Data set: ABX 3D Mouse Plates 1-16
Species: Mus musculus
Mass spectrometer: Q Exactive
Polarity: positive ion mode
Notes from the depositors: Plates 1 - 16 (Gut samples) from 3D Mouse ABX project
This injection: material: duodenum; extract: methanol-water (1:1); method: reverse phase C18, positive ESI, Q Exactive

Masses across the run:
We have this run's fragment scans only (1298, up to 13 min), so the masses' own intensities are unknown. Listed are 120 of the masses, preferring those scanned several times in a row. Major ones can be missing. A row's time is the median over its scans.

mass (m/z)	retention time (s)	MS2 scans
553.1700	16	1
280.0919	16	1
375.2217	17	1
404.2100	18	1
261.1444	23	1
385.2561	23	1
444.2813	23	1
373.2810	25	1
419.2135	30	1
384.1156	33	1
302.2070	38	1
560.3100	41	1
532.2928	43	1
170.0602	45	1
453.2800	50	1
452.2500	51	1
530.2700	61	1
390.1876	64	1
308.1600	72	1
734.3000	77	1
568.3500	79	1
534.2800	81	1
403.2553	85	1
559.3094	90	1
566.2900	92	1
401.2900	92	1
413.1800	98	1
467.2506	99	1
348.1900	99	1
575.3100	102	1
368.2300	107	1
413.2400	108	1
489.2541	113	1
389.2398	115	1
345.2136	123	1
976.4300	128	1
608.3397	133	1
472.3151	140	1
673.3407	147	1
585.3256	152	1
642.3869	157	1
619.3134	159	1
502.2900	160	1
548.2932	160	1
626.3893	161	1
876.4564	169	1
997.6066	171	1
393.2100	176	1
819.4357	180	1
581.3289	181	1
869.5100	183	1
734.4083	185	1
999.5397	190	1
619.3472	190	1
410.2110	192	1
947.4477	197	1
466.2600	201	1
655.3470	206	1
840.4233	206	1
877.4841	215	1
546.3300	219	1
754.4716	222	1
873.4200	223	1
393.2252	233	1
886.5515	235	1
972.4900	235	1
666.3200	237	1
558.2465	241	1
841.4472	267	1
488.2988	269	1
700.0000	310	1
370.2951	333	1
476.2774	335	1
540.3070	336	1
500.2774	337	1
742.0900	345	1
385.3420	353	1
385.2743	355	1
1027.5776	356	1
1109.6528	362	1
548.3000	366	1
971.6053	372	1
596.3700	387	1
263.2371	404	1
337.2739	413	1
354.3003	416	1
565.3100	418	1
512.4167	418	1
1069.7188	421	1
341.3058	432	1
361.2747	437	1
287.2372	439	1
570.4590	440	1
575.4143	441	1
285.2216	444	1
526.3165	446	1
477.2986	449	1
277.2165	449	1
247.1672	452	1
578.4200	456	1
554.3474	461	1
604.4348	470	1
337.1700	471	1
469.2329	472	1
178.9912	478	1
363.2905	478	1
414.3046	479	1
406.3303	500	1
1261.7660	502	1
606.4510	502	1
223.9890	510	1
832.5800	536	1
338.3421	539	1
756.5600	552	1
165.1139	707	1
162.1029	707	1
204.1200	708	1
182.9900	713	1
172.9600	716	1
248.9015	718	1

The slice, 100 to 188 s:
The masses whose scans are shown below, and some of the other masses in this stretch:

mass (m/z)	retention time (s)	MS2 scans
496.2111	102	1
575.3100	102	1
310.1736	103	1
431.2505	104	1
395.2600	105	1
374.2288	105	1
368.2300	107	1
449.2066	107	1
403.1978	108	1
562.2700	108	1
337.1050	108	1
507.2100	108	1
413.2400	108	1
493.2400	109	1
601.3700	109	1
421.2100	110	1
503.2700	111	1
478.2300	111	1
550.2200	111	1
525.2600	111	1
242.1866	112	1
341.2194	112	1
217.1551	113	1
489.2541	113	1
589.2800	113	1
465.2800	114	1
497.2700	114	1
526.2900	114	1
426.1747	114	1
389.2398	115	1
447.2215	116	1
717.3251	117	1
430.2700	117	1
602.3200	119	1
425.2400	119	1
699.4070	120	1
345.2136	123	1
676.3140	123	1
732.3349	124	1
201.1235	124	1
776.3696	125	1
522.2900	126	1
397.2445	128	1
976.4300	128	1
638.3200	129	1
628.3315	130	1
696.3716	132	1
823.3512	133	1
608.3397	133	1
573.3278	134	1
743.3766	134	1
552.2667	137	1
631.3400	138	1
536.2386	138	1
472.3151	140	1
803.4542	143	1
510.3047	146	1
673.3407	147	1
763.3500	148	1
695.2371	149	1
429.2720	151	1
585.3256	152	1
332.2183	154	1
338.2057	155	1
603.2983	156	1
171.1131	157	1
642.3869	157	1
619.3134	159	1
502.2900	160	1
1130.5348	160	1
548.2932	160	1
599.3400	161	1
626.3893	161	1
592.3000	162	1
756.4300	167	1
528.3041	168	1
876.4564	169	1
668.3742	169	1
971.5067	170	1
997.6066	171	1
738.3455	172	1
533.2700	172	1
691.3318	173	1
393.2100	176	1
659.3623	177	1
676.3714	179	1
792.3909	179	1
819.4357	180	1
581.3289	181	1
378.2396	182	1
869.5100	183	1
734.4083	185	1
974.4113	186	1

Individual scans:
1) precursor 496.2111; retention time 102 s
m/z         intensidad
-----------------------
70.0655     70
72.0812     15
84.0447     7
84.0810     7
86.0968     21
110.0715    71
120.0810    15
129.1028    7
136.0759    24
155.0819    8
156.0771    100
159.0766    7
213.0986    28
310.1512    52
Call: By mass alone: 159.0766 C6H11N2O3+, 156.0771 C6H10N3O2+, 155.0819 C7H11N2O2+, 136.0759 C8H10NO+, 120.0810 C8H10N+, 110.0715 C5H8N3+, 86.0968 C5H12N+, 84.0810 C5H10N+, 84.0447 C4H6NO+, 72.0812 C4H10N+, 70.0655 C4H8N+. Commonly read as 136.0759 (tyrosine immonium), 110.0715 (histidine immonium), 86.0968 (leucine or isoleucine immonium), though other structures fit. Formula: undetermined. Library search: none.

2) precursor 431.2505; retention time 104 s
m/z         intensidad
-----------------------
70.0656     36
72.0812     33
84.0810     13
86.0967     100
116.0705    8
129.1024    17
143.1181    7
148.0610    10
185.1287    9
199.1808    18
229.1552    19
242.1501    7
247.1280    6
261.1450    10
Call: C19H35N4O7+; most likely C19H34N4O7 as [M+H]+. No structure assigned.
Peak formulas, by exact mass: 70.0656 C4H8N+ | 72.0812 C4H10N+ | 84.0810 C5H10N+ | 86.0967 C5H12N+ | 116.0705 C5H10NO2+ | 143.1181 C7H15N2O+ | 148.0610 C5H10NO4+ | 185.1287 C9H17N2O2+ | 199.1808 C11H23N2O+ | 229.1552 C11H21N2O3+ | 242.1501 C11H20N3O3+ | 261.1450 C11H21N2O5+

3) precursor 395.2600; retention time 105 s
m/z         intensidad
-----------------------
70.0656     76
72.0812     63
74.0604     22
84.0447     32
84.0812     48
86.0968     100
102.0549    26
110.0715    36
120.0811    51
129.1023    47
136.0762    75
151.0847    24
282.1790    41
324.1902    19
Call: By mass alone: 136.0762 C8H10NO+, 120.0811 C8H10N+, 110.0715 C5H8N3+, 102.0549 C4H8NO2+, 86.0968 C5H12N+, 84.0812 C5H10N+, 84.0447 C4H6NO+, 74.0604 C3H8NO+, 72.0812 C4H10N+, 70.0656 C4H8N+. Commonly read as 136.0762 (tyrosine immonium), 120.0811 (phenylalanine immonium), 110.0715 (histidine immonium), though other structures fit. Formula: undetermined. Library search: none.

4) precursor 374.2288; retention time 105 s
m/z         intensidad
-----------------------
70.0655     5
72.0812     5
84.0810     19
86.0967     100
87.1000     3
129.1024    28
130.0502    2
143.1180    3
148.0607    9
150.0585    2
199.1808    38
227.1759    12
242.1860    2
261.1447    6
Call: Tentatively Ile-Ile-Glu, CCC(C)C(N)C(=O)NC(C(=O)NC(CCC(=O)O)C(=O)O)C(C)CC or a related isomer (C17H31N3O6, [M+H]+).
Ranked candidates for C17H31N3O6 [M+H]+: Ile-Ile-Glu, CCC(C)C(N)C(=O)NC(C(=O)NC(CCC(=O)O)C(=O)O)C(C)CC: 16% | Leu-Leu-Glu, CC(C)CC(N)C(=O)NC(CC(C)C)C(=O)NC(CCC(=O)O)C(=O)O: 10% | Ile-Leu-Glu, CCC(C)C(N)C(=O)NC(CC(C)C)C(=O)NC(CCC(=O)O)C(=O)O: 7% | Leu-Ile-Glu, CCC(C)C(NC(=O)C(N)CC(C)C)C(=O)NC(CCC(=O)O)C(=O)O: 5% | not listed: 62%
Peak formulas, by exact mass: 70.0655 C4H8N+ | 72.0812 C4H10N+ | 84.0810 C5H10N+ | 86.0967 C5H12N+ | 148.0607 C5H10NO4+ | 199.1808 C11H23N2O+ | 227.1759 C12H23N2O2+ | 261.1447 C11H21N2O5+

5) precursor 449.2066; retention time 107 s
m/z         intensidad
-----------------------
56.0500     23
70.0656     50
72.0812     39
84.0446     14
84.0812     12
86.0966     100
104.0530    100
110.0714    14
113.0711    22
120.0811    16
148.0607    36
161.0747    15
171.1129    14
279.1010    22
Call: C18H33N4O7S+; most likely C18H32N4O7S as [M+H]+. No structure assigned.
Ranked candidates for C18H32N4O7S [M+H]+: CSCCC(NC(=O)CNC(=O)C(N)CC(C)C)C(=O)NC(CCC(=O)O)C(=O)O (in silico): 16% | CCC(C)C(N)C(=O)NCC(=O)NC(CCSC)C(=O)NC(CCC(=O)O)C(=O)O (in silico): 4% | not listed: 80%
Peak formulas, by exact mass: 56.0500 C3H6N+ | 70.0656 C4H8N+ | 72.0812 C4H10N+ | 84.0446 C4H6NO+ | 84.0812 C5H10N+ | 86.0966 C5H12N+ | 104.0530 C4H10NS+ | 110.0714 C5H8N3+ | 113.0711 C5H9N2O+ | 120.0811 C8H10N+ | 148.0607 C5H10NO4+ | 161.0747 C6H13N2OS+ | 171.1129 C8H15N2O2+ | 279.1010 C10H19N2O5S+

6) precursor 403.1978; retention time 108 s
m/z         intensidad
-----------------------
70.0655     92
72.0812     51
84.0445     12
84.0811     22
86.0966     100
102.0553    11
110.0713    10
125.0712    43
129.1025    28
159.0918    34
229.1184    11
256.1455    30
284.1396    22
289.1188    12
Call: [M+H]+ of C20H26N4O5; probably CC(O)C(NC(=O)C(Cc1c[nH]c2ccccc12)NC(=O)C1CCCN1)C(=O)O or a near isomer. Likely class: Carboxylic acids and derivatives.
Peak formulas, by exact mass: 70.0655 C4H8N+ | 72.0812 C4H10N+ | 84.0445 C4H6NO+ | 84.0811 C5H10N+ | 86.0966 C5H12N+ | 102.0553 C4H8NO2+ | 110.0713 C5H8N3+ | 125.0712 C6H9N2O+ | 159.0918 C10H11N2+ | 229.1184 C10H17N2O4+ | 256.1455 C15H18N3O+ | 284.1396 C16H18N3O2+ | 289.1188 C15H17N2O4+

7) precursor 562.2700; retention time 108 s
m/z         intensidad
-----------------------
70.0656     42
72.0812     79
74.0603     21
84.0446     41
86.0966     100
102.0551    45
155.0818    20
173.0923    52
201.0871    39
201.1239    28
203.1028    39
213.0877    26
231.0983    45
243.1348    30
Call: C23H40N5O11+; most likely C23H39N5O11 as [M+H]+. No structure assigned.
Peak formulas, by exact mass: 70.0656 C4H8N+ | 72.0812 C4H10N+ | 74.0603 C3H8NO+ | 84.0446 C4H6NO+ | 86.0966 C5H12N+ | 102.0551 C4H8NO2+ | 155.0818 C7H11N2O2+ | 173.0923 C7H13N2O3+ | 201.0871 C8H13N2O4+ | 201.1239 C9H17N2O3+ | 203.1028 C8H15N2O4+ | 213.0877 C9H13N2O4+ | 231.0983 C9H15N2O5+ | 243.1348 C11H19N2O4+

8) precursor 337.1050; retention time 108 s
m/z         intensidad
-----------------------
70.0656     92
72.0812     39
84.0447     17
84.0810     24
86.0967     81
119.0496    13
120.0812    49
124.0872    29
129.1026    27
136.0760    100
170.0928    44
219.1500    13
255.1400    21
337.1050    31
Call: By mass alone: 170.0928 C7H12N3O2+, 136.0760 C8H10NO+, 124.0872 C6H10N3+, 120.0812 C8H10N+, 86.0967 C5H12N+, 84.0810 C5H10N+, 84.0447 C4H6NO+, 72.0812 C4H10N+, 70.0656 C4H8N+. Commonly read as 136.0760 (tyrosine immonium), 120.0812 (phenylalanine immonium), 86.0967 (leucine or isoleucine immonium), though other structures fit. Tentative formulas, best first: C16H13N6O3+ 0.25. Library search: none.

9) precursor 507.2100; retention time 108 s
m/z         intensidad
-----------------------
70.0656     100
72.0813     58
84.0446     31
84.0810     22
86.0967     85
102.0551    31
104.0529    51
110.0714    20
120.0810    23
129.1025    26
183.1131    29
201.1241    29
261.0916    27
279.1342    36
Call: By mass alone: 120.0810 C8H10N+, 110.0714 C5H8N3+, 102.0551 C4H8NO2+, 86.0967 C5H12N+, 84.0810 C5H10N+, 84.0446 C4H6NO+, 72.0813 C4H10N+, 70.0656 C4H8N+. Commonly read as 120.0810 (phenylalanine immonium), 110.0714 (histidine immonium), 86.0967 (leucine or isoleucine immonium), though other structures fit. Tentative formulas, best first: C24H35N4O4S2+ 0.14. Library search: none.

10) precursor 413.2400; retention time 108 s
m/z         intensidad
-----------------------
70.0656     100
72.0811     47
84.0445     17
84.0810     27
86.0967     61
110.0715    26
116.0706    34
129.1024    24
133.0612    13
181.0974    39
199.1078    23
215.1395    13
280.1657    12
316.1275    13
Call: Elutes with scan 2, and the two masses fit one molecule, C19H34N4O7, as [M+H]+ there and [M+H-H2O]+ here. That would make the ion C19H33N4O6+.
Ranked candidates for C19H32N4O6 [M+H]+: CC(C)C(NC(=O)C(NC(=O)C1CCCN1)C(C)O)C(=O)N1CCCC1C(=O)O (in silico): 13% | not listed: 87%
Peak formulas, by exact mass: 70.0656 C4H8N+ | 72.0811 C4H10N+ | 84.0445 C4H6NO+ | 84.0810 C5H10N+ | 86.0967 C5H12N+ | 110.0715 C5H8N3+ | 116.0706 C5H10NO2+ | 133.0612 C4H9N2O3+ | 181.0974 C9H13N2O2+ | 199.1078 C9H15N2O3+ | 215.1395 C10H19N2O3+ | 280.1657 C14H22N3O3+

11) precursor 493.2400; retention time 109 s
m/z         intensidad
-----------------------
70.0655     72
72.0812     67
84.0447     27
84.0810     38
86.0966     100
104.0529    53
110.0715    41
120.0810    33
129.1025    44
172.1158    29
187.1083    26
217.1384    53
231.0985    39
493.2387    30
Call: By mass alone: 120.0810 C8H10N+, 110.0715 C5H8N3+, 86.0966 C5H12N+, 84.0810 C5H10N+, 84.0447 C4H6NO+, 72.0812 C4H10N+, 70.0655 C4H8N+. Commonly read as 120.0810 (phenylalanine immonium), 110.0715 (histidine immonium), 86.0966 (leucine or isoleucine immonium), though other structures fit. Formula: undetermined. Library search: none.

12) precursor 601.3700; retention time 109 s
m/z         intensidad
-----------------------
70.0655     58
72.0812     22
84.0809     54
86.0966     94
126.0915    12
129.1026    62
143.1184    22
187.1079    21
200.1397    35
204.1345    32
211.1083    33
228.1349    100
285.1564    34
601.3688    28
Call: C26H49N8O8+; most likely C26H48N8O8 as [M+H]+. No structure assigned.
Peak formulas, by exact mass: 70.0655 C4H8N+ | 72.0812 C4H10N+ | 84.0809 C5H10N+ | 86.0966 C5H12N+ | 126.0915 C7H12NO+ | 143.1184 C7H15N2O+ | 187.1079 C8H15N2O3+ | 200.1397 C9H18N3O2+ | 204.1345 C8H18N3O3+ | 211.1083 C10H15N2O3+ | 228.1349 C10H18N3O3+ | 601.3688 C26H49N8O8+ (precursor)

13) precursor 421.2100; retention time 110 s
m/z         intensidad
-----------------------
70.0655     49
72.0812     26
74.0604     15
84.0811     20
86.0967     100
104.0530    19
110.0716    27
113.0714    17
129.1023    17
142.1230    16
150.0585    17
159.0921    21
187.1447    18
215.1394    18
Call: C17H33N4O6S+; most likely C17H32N4O6S as [M+H]+. No structure assigned.
Peak formulas, by exact mass: 70.0655 C4H8N+ | 72.0812 C4H10N+ | 74.0604 C3H8NO+ | 84.0811 C5H10N+ | 86.0967 C5H12N+ | 104.0530 C4H10NS+ | 110.0716 C5H8N3+ | 113.0714 C5H9N2O+ | 142.1230 C8H16NO+ | 150.0585 C5H12NO2S+ | 159.0921 C10H11N2+ | 187.1447 C9H19N2O2+ | 215.1394 C10H19N2O3+

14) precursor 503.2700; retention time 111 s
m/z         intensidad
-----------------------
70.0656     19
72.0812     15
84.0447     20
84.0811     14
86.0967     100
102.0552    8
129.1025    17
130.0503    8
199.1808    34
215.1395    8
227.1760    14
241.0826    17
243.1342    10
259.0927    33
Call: Ion formula probably C22H39N4O9+.
Ranked candidates for C22H38N4O9 [M+H]+: CC(C)CC(N)C(=O)NC(CC(C)C)C(=O)NC(CCC(=O)O)C(=O)NC(CCC(=O)O)C(=O)O (in silico): 14% | not listed: 86%
Peak formulas, by exact mass: 70.0656 C4H8N+ | 72.0812 C4H10N+ | 84.0447 C4H6NO+ | 84.0811 C5H10N+ | 86.0967 C5H12N+ | 102.0552 C4H8NO2+ | 130.0503 C5H8NO3+ | 199.1808 C11H23N2O+ | 215.1395 C10H19N2O3+ | 227.1760 C12H23N2O2+ | 241.0826 C10H13N2O5+ | 243.1342 C11H19N2O4+ | 259.0927 C10H15N2O6+

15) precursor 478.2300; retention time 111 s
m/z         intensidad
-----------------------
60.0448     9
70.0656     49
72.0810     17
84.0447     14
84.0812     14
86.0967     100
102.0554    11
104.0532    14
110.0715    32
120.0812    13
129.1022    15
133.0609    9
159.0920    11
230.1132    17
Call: By mass alone: 159.0920 C10H11N2+, 120.0812 C8H10N+, 110.0715 C5H8N3+, 102.0554 C4H8NO2+, 86.0967 C5H12N+, 84.0812 C5H10N+, 84.0447 C4H6NO+, 72.0810 C4H10N+, 70.0656 C4H8N+, 60.0448 C2H6NO+. Commonly read as 110.0715 (histidine immonium), 86.0967 (leucine or isoleucine immonium), 70.0656 (proline immonium), though other structures fit. Tentative formulas, best first: C22H32N5O7+ 0.17. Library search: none.

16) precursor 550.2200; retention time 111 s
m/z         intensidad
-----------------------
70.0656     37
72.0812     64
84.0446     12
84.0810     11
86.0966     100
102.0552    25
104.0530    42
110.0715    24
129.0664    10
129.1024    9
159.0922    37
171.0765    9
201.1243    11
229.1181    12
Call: C21H36N5O10S+; most likely C21H35N5O10S as [M+H]+. No structure assigned.
Peak formulas, by exact mass: 70.0656 C4H8N+ | 72.0812 C4H10N+ | 84.0446 C4H6NO+ | 84.0810 C5H10N+ | 86.0966 C5H12N+ | 102.0552 C4H8NO2+ | 104.0530 C4H10NS+ | 110.0715 C5H8N3+ | 129.0664 C5H9N2O2+ | 159.0922 C10H11N2+ | 171.0765 C7H11N2O3+ | 201.1243 C9H17N2O3+ | 229.1181 C10H17N2O4+

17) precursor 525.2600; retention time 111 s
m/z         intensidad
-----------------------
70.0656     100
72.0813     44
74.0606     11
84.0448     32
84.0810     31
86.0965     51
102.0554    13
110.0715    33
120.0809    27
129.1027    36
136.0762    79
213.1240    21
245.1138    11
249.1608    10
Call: Tentative formulas, best first: C29H37N2O7+ 0.54. Assuming C29H37N2O7+: assigned ions: 249.1608 C14H21N2O2+, 245.1138 C10H17N2O5+, 213.1240 C10H17N2O3+, 136.0762 C8H10NO+, 120.0809 C8H10N+, 102.0554 C4H8NO2+, 86.0965 C5H12N+, 84.0810 C5H10N+, 84.0448 C4H6NO+, 74.0606 C3H8NO+, 72.0813 C4H10N+, 70.0656 C4H8N+. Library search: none.

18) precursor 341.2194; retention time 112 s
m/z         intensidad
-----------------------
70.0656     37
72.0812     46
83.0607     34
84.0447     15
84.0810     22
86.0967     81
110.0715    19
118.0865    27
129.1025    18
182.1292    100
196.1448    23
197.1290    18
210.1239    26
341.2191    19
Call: Ion formula probably C16H29N4O4+. Another ion of the same compound would help confirm this.
Peak formulas, by exact mass: 70.0656 C4H8N+ | 72.0812 C4H10N+ | 83.0607 C4H7N2+ | 84.0447 C4H6NO+ | 84.0810 C5H10N+ | 86.0967 C5H12N+ | 110.0715 C5H8N3+ | 118.0865 C5H12NO2+ | 182.1292 C9H16N3O+ | 196.1448 C10H18N3O+ | 197.1290 C10H17N2O2+ | 210.1239 C10H16N3O2+ | 341.2191 C16H29N4O4+ (precursor)

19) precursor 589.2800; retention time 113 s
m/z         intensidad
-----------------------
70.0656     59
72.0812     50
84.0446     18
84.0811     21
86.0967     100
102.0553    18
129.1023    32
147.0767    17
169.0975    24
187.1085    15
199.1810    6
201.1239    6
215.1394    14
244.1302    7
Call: By mass alone: 169.0975 C8H13N2O2+, 147.0767 C5H11N2O3+, 102.0553 C4H8NO2+, 86.0967 C5H12N+, 84.0811 C5H10N+, 84.0446 C4H6NO+, 72.0812 C4H10N+, 70.0656 C4H8N+. Commonly read as 86.0967 (leucine or isoleucine immonium), 84.0811 (lysine or pipecolate immonium), 84.0446 (glutamate or glutamine fragment), though other structures fit. Formula: undetermined. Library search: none.

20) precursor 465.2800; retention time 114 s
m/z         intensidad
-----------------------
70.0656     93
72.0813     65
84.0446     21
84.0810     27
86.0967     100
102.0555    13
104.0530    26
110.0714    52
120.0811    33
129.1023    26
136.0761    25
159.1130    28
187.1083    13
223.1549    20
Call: By mass alone: 159.1130 C7H15N2O2+, 136.0761 C8H10NO+, 120.0811 C8H10N+, 110.0714 C5H8N3+, 102.0555 C4H8NO2+, 86.0967 C5H12N+, 84.0810 C5H10N+, 84.0446 C4H6NO+, 72.0813 C4H10N+, 70.0656 C4H8N+. Commonly read as 136.0761 (tyrosine immonium), 120.0811 (phenylalanine immonium), 110.0714 (histidine immonium), though other structures fit. Formula: undetermined. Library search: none.

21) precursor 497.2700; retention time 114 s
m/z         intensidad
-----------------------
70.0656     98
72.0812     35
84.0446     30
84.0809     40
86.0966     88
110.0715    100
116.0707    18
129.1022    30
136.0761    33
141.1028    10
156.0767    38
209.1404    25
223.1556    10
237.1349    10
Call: Ion formula probably C22H37N6O7+. This scan alone may not settle the call.
Peak formulas, by exact mass: 70.0656 C4H8N+ | 72.0812 C4H10N+ | 84.0446 C4H6NO+ | 84.0809 C5H10N+ | 86.0966 C5H12N+ | 110.0715 C5H8N3+ | 116.0707 C5H10NO2+ | 136.0761 C8H10NO+ | 141.1028 C7H13N2O+ | 156.0767 C6H10N3O2+ | 209.1404 C10H17N4O+ | 223.1556 C11H19N4O+ | 237.1349 C11H17N4O2+

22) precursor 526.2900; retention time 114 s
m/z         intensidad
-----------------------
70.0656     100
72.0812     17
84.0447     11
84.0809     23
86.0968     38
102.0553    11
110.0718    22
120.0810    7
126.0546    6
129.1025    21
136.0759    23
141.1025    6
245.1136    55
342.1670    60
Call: Tentatively CCC(C)C(N)C(=O)NC(C)C(=O)N1CCCC1C(=O)N1CCCC1C(=O)NC(CCC(=O)O)C(=O)O or a related isomer (C24H39N5O8, [M+H]+).
Ranked candidates for C24H39N5O8 [M+H]+: CCC(C)C(N)C(=O)NC(C)C(=O)N1CCCC1C(=O)N1CCCC1C(=O)NC(CCC(=O)O)C(=O)O: 21% | CC(C)CC(N)C(=O)NC(C)C(=O)N1CCCC1C(=O)N1CCCC1C(=O)NC(CCC(=O)O)C(=O)O (in silico): 3% | not listed: 76%
Peak formulas, by exact mass: 70.0656 C4H8N+ | 72.0812 C4H10N+ | 84.0447 C4H6NO+ | 84.0809 C5H10N+ | 86.0968 C5H12N+ | 102.0553 C4H8NO2+ | 110.0718 C5H8N3+ | 120.0810 C8H10N+ | 126.0546 C6H8NO2+ | 136.0759 C8H10NO+ | 141.1025 C7H13N2O+ | 245.1136 C10H17N2O5+ | 342.1670 C15H24N3O6+

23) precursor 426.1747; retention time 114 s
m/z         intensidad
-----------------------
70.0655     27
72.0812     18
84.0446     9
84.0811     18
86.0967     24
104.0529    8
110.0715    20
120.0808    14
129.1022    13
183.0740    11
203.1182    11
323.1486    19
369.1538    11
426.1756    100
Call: C19H25N5NaO5+; most likely C19H25N5O5 as [M+Na]+. No structure assigned.
Ranked candidates for C19H25N5O5 [M+Na]+: CC(N)C(=O)NC(C)C(=O)NC(Cc1c[nH]c2ccccc12)C(=O)NCC(=O)O (in silico): 21% | not listed: 79%
Peak formulas, by exact mass: 70.0655 C4H8N+ | 72.0812 C4H10N+ | 84.0446 C4H6NO+ | 84.0811 C5H10N+ | 86.0967 C5H12N+ | 110.0715 C5H8N3+ | 120.0808 C8H10N+ | 183.0740 C6H12N2NaO3+ | 203.1182 C12H15N2O+ | 323.1486 C16H20N4NaO2+ | 369.1538 C17H22N4NaO4+ loss of C2H3NO | 426.1756 C19H25N5NaO5+ (precursor)

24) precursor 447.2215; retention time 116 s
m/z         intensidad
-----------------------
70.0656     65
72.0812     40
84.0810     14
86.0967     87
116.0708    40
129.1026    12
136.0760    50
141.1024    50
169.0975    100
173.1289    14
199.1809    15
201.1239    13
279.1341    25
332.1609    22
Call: Composition C20H32N4NaO6+; not identified further. Another ion of the same compound would help confirm this.
Peak formulas, by exact mass: 70.0656 C4H8N+ | 72.0812 C4H10N+ | 84.0810 C5H10N+ | 86.0967 C5H12N+ | 116.0708 C5H10NO2+ | 136.0760 C8H10NO+ | 141.1024 C7H13N2O+ | 169.0975 C8H13N2O2+ | 173.1289 C8H17N2O2+ | 199.1809 C11H23N2O+ | 201.1239 C9H17N2O3+ | 279.1341 C14H19N2O4+ | 332.1609 C17H22N3O4+

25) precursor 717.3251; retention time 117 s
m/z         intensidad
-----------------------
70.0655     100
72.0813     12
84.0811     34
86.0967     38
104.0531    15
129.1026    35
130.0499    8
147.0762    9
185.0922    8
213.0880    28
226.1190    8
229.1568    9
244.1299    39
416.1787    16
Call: By mass alone: 147.0762 C5H11N2O3+, 130.0499 C5H8NO3+, 86.0967 C5H12N+, 84.0811 C5H10N+, 72.0813 C4H10N+, 70.0655 C4H8N+. Commonly read as 86.0967 (leucine or isoleucine immonium), 84.0811 (lysine or pipecolate immonium), 70.0655 (proline immonium), though other structures fit. Formula: undetermined. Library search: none.

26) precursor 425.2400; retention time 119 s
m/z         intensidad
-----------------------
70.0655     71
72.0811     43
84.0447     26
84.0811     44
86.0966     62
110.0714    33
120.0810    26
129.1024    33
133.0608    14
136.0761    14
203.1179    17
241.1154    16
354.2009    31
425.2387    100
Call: Tentative formulas, best first: C20H33N4O6+ 0.63. Top candidate: [M+H]+ of C20H32N4O6. Assuming C20H33N4O6+: peaks explained: 241.1154 C6H17N4O6+, 203.1179 C12H15N2O+, 136.0761 C8H10NO+, 133.0608 C4H9N2O3+, 120.0810 C8H10N+, 110.0714 C5H8N3+, 86.0966 C5H12N+, 84.0811 C5H10N+, 84.0447 C4H6NO+, 72.0811 C4H10N+, 70.0655 C4H8N+. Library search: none.

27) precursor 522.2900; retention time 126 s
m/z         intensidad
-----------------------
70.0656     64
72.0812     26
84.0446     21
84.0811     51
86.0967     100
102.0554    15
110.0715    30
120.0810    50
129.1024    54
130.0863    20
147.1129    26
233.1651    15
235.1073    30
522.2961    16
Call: Ion formula probably C25H40N5O7+.
Peak formulas, by exact mass: 70.0656 C4H8N+ | 72.0812 C4H10N+ | 84.0446 C4H6NO+ | 84.0811 C5H10N+ | 86.0967 C5H12N+ | 102.0554 C4H8NO2+ | 110.0715 C5H8N3+ | 120.0810 C8H10N+ | 130.0863 C6H12NO2+ | 147.1129 C6H15N2O2+ | 233.1651 C14H21N2O+ | 235.1073 C12H15N2O3+ | 522.2961 C25H40N5O7+ (precursor)

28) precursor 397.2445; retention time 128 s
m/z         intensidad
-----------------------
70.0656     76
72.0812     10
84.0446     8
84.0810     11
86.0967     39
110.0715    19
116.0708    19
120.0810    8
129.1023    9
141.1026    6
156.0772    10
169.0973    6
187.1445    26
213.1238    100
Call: C19H33N4O5+; most likely C19H32N4O5 as [M+H]+. No structure assigned.
Peak formulas, by exact mass: 70.0656 C4H8N+ | 72.0812 C4H10N+ | 84.0446 C4H6NO+ | 84.0810 C5H10N+ | 86.0967 C5H12N+ | 110.0715 C5H8N3+ | 116.0708 C5H10NO2+ | 120.0810 C8H10N+ | 141.1026 C7H13N2O+ | 156.0772 C6H10N3O2+ | 169.0973 C8H13N2O2+ | 187.1445 C9H19N2O2+ | 213.1238 C10H17N2O3+

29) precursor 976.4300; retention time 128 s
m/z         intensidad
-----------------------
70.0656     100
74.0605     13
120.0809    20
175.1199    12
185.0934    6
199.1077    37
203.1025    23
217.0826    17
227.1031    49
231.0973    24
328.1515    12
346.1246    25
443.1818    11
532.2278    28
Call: By mass alone: 120.0809 C8H10N+, 74.0605 C3H8NO+, 70.0656 C4H8N+. Commonly read as 120.0809 (phenylalanine immonium), 70.0656 (proline immonium), though other structures fit. Formula: undetermined. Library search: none.

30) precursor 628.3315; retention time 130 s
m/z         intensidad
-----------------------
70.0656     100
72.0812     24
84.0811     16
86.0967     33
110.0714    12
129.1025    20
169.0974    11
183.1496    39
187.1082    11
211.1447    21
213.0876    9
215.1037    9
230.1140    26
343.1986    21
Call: C27H46N7O10+; most likely C27H45N7O10 as [M+H]+. No structure assigned.
Peak formulas, by exact mass: 70.0656 C4H8N+ | 72.0812 C4H10N+ | 84.0811 C5H10N+ | 86.0967 C5H12N+ | 110.0714 C5H8N3+ | 169.0974 C8H13N2O2+ | 183.1496 C10H19N2O+ | 187.1082 C8H15N2O3+ | 211.1447 C11H19N2O2+ | 213.0876 C9H13N2O4+ | 230.1140 C9H16N3O4+ | 343.1986 C15H27N4O5+

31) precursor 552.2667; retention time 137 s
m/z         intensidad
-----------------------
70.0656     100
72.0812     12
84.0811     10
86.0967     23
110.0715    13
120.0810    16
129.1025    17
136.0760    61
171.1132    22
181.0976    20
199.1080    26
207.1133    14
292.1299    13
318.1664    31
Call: C25H38N5O9+; most likely C25H37N5O9 as [M+H]+. No structure assigned.
Ranked candidates for C25H37N5O9 [M+H]+: CC(NC(=O)C(N)Cc1ccc(O)cc1)C(=O)N1CCCC1C(=O)NC(C(=O)NC(C(=O)O)C(C)O)C(C)O (in silico): 13% | not listed: 87%
Peak formulas, by exact mass: 70.0656 C4H8N+ | 72.0812 C4H10N+ | 84.0811 C5H10N+ | 86.0967 C5H12N+ | 110.0715 C5H8N3+ | 120.0810 C8H10N+ | 136.0760 C8H10NO+ | 171.1132 C8H15N2O2+ | 181.0976 C9H13N2O2+ | 199.1080 C9H15N2O3+ | 207.1133 C11H15N2O2+ | 292.1299 C14H18N3O4+ | 318.1664 C13H24N3O6+

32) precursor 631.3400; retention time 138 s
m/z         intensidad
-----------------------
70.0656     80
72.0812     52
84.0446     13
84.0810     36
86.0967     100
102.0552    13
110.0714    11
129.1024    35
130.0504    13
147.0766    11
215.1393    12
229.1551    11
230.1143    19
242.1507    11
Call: Ion formula probably C26H47N8O10+. This scan alone may not settle the call.
Peak formulas, by exact mass: 70.0656 C4H8N+ | 72.0812 C4H10N+ | 84.0446 C4H6NO+ | 84.0810 C5H10N+ | 86.0967 C5H12N+ | 102.0552 C4H8NO2+ | 110.0714 C5H8N3+ | 130.0504 C5H8NO3+ | 147.0766 C5H11N2O3+ | 215.1393 C10H19N2O3+ | 229.1551 C11H21N2O3+ | 230.1143 C9H16N3O4+ | 242.1507 C11H20N3O3+

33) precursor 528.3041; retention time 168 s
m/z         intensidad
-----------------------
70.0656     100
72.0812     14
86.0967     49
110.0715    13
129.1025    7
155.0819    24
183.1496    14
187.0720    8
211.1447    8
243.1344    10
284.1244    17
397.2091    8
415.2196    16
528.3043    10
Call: C24H42N5O8+; most likely C24H41N5O8 as [M+H]+. No structure assigned.
Peak formulas, by exact mass: 70.0656 C4H8N+ | 72.0812 C4H10N+ | 86.0967 C5H12N+ | 110.0715 C5H8N3+ | 155.0819 C7H11N2O2+ | 183.1496 C10H19N2O+ | 187.0720 C7H11N2O4+ | 211.1447 C11H19N2O2+ | 243.1344 C11H19N2O4+ | 284.1244 C12H18N3O5+ | 397.2091 C18H29N4O6+ | 415.2196 C18H31N4O7+ | 528.3043 C24H42N5O8+ (precursor)

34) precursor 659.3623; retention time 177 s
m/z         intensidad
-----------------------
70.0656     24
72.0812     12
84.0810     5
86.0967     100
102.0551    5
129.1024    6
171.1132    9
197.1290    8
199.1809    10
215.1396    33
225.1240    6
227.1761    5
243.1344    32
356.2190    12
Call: C29H51N6O11+; most likely C29H50N6O11 as [M+H]+. No structure assigned.
Peak formulas, by exact mass: 70.0656 C4H8N+ | 72.0812 C4H10N+ | 84.0810 C5H10N+ | 86.0967 C5H12N+ | 102.0551 C4H8NO2+ | 171.1132 C8H15N2O2+ | 197.1290 C10H17N2O2+ | 199.1809 C11H23N2O+ | 215.1396 C10H19N2O3+ | 225.1240 C11H17N2O3+ | 227.1761 C12H23N2O2+ | 243.1344 C11H19N2O4+ | 356.2190 C17H30N3O5+

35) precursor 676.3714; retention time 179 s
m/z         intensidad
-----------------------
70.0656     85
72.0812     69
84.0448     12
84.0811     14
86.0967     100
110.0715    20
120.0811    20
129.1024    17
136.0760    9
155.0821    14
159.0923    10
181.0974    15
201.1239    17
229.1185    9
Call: C32H50N7O9+; most likely C32H49N7O9 as [M+H]+. No structure assigned.
Peak formulas, by exact mass: 70.0656 C4H8N+ | 72.0812 C4H10N+ | 84.0448 C4H6NO+ | 84.0811 C5H10N+ | 86.0967 C5H12N+ | 110.0715 C5H8N3+ | 120.0811 C8H10N+ | 136.0760 C8H10NO+ | 155.0821 C7H11N2O2+ | 159.0923 C10H11N2+ | 181.0974 C9H13N2O2+ | 201.1239 C9H17N2O3+ | 229.1185 C10H17N2O4+

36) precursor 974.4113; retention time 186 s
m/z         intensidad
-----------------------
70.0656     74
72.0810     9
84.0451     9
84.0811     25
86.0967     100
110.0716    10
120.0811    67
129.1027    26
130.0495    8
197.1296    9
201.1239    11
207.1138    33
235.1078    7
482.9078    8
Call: Ion formula probably C43H60N9O17+.
Peak formulas, by exact mass: 70.0656 C4H8N+ | 72.0810 C4H10N+ | 84.0451 C4H6NO+ | 84.0811 C5H10N+ | 86.0967 C5H12N+ | 110.0716 C5H8N3+ | 120.0811 C8H10N+ | 130.0495 C5H8NO3+ | 197.1296 C10H17N2O2+ | 201.1239 C9H17N2O3+ | 207.1138 C11H15N2O2+ | 235.1078 C12H15N2O3+

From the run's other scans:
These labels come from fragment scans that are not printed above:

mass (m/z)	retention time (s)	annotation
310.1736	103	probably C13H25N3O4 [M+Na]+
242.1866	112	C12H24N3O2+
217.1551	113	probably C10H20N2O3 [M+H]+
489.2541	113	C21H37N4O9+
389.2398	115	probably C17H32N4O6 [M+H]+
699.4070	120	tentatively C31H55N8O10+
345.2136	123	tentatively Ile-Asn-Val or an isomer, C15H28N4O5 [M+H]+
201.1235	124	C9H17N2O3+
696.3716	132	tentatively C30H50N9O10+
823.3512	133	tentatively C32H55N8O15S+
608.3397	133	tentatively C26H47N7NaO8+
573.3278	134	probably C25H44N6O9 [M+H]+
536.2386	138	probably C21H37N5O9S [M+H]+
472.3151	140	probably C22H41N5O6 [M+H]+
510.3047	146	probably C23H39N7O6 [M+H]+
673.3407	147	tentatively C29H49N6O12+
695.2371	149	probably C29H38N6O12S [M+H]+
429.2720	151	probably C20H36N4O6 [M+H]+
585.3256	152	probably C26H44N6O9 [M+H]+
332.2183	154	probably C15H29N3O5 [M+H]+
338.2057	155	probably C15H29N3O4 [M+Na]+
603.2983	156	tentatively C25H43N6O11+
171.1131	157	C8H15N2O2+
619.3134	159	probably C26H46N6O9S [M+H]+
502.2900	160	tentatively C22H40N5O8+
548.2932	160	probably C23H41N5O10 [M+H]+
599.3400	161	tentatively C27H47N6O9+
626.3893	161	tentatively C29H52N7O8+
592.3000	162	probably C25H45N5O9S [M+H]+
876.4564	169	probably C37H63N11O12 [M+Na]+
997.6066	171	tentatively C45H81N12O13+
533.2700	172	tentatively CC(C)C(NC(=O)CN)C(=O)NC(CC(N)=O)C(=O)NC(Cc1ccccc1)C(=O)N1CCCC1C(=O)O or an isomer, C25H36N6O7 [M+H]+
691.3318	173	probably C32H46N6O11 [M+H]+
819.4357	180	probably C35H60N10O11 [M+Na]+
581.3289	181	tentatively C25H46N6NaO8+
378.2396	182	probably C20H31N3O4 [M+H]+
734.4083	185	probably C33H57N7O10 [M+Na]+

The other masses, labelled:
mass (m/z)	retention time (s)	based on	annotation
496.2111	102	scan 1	unassigned
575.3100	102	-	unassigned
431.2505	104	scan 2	probably C19H34N4O7 [M+H]+
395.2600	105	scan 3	unassigned
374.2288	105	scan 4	tentatively Ile-Ile-Glu or an isomer, C17H31N3O6 [M+H]+
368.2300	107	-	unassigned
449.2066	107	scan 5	probably C18H32N4O7S [M+H]+
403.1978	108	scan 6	likely CC(O)C(NC(=O)C(Cc1c[nH]c2ccccc12)NC(=O)C1CCCN1)C(=O)O or an isomer, C20H26N4O5 [M+H]+
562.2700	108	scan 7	probably C23H39N5O11 [M+H]+
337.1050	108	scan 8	unassigned
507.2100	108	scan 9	unassigned
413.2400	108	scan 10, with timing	probably [M+H-H2O]+ of the molecule that gives 431.2505 (C19H34N4O7)
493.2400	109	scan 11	unassigned
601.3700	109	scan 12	probably C26H48N8O8 [M+H]+
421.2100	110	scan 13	probably C17H32N4O6S [M+H]+
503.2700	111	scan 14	tentatively C22H39N4O9+
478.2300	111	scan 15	unassigned
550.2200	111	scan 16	probably C21H35N5O10S [M+H]+
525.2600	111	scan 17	unassigned
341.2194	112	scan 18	tentatively C16H29N4O4+
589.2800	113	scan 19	unassigned
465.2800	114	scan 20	unassigned
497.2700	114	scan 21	tentatively C22H37N6O7+
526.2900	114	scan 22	tentatively CCC(C)C(N)C(=O)NC(C)C(=O)N1CCCC1C(=O)N1CCCC1C(=O)NC(CCC(=O)O)C(=O)O or an isomer, C24H39N5O8 [M+H]+
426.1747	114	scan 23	probably C19H25N5O5 [M+Na]+
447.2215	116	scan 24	probably C20H32N4NaO6+
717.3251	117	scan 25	unassigned
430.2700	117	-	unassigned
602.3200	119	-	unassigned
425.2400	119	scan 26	unassigned
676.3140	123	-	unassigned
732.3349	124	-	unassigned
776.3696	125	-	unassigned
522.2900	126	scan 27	tentatively C25H40N5O7+
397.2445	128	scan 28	probably C19H32N4O5 [M+H]+
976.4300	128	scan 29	unassigned
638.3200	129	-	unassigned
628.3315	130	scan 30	probably C27H45N7O10 [M+H]+
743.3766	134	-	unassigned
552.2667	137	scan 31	probably C25H37N5O9 [M+H]+
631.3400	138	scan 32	tentatively C26H47N8O10+
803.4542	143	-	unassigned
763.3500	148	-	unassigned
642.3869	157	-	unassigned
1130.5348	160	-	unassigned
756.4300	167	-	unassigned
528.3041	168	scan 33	probably C24H41N5O8 [M+H]+
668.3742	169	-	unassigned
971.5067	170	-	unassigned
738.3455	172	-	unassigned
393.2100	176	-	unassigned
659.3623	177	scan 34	probably C29H50N6O11 [M+H]+
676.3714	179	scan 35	probably C32H49N7O9 [M+H]+
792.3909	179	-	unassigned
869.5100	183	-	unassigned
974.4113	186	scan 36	tentatively C43H60N9O17+

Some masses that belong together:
- At 104 s, 2 masses probably come from one molecule, C19H34N4O7: 431.2505 [M+H]+ and 413.2400 [M+H-H2O]+.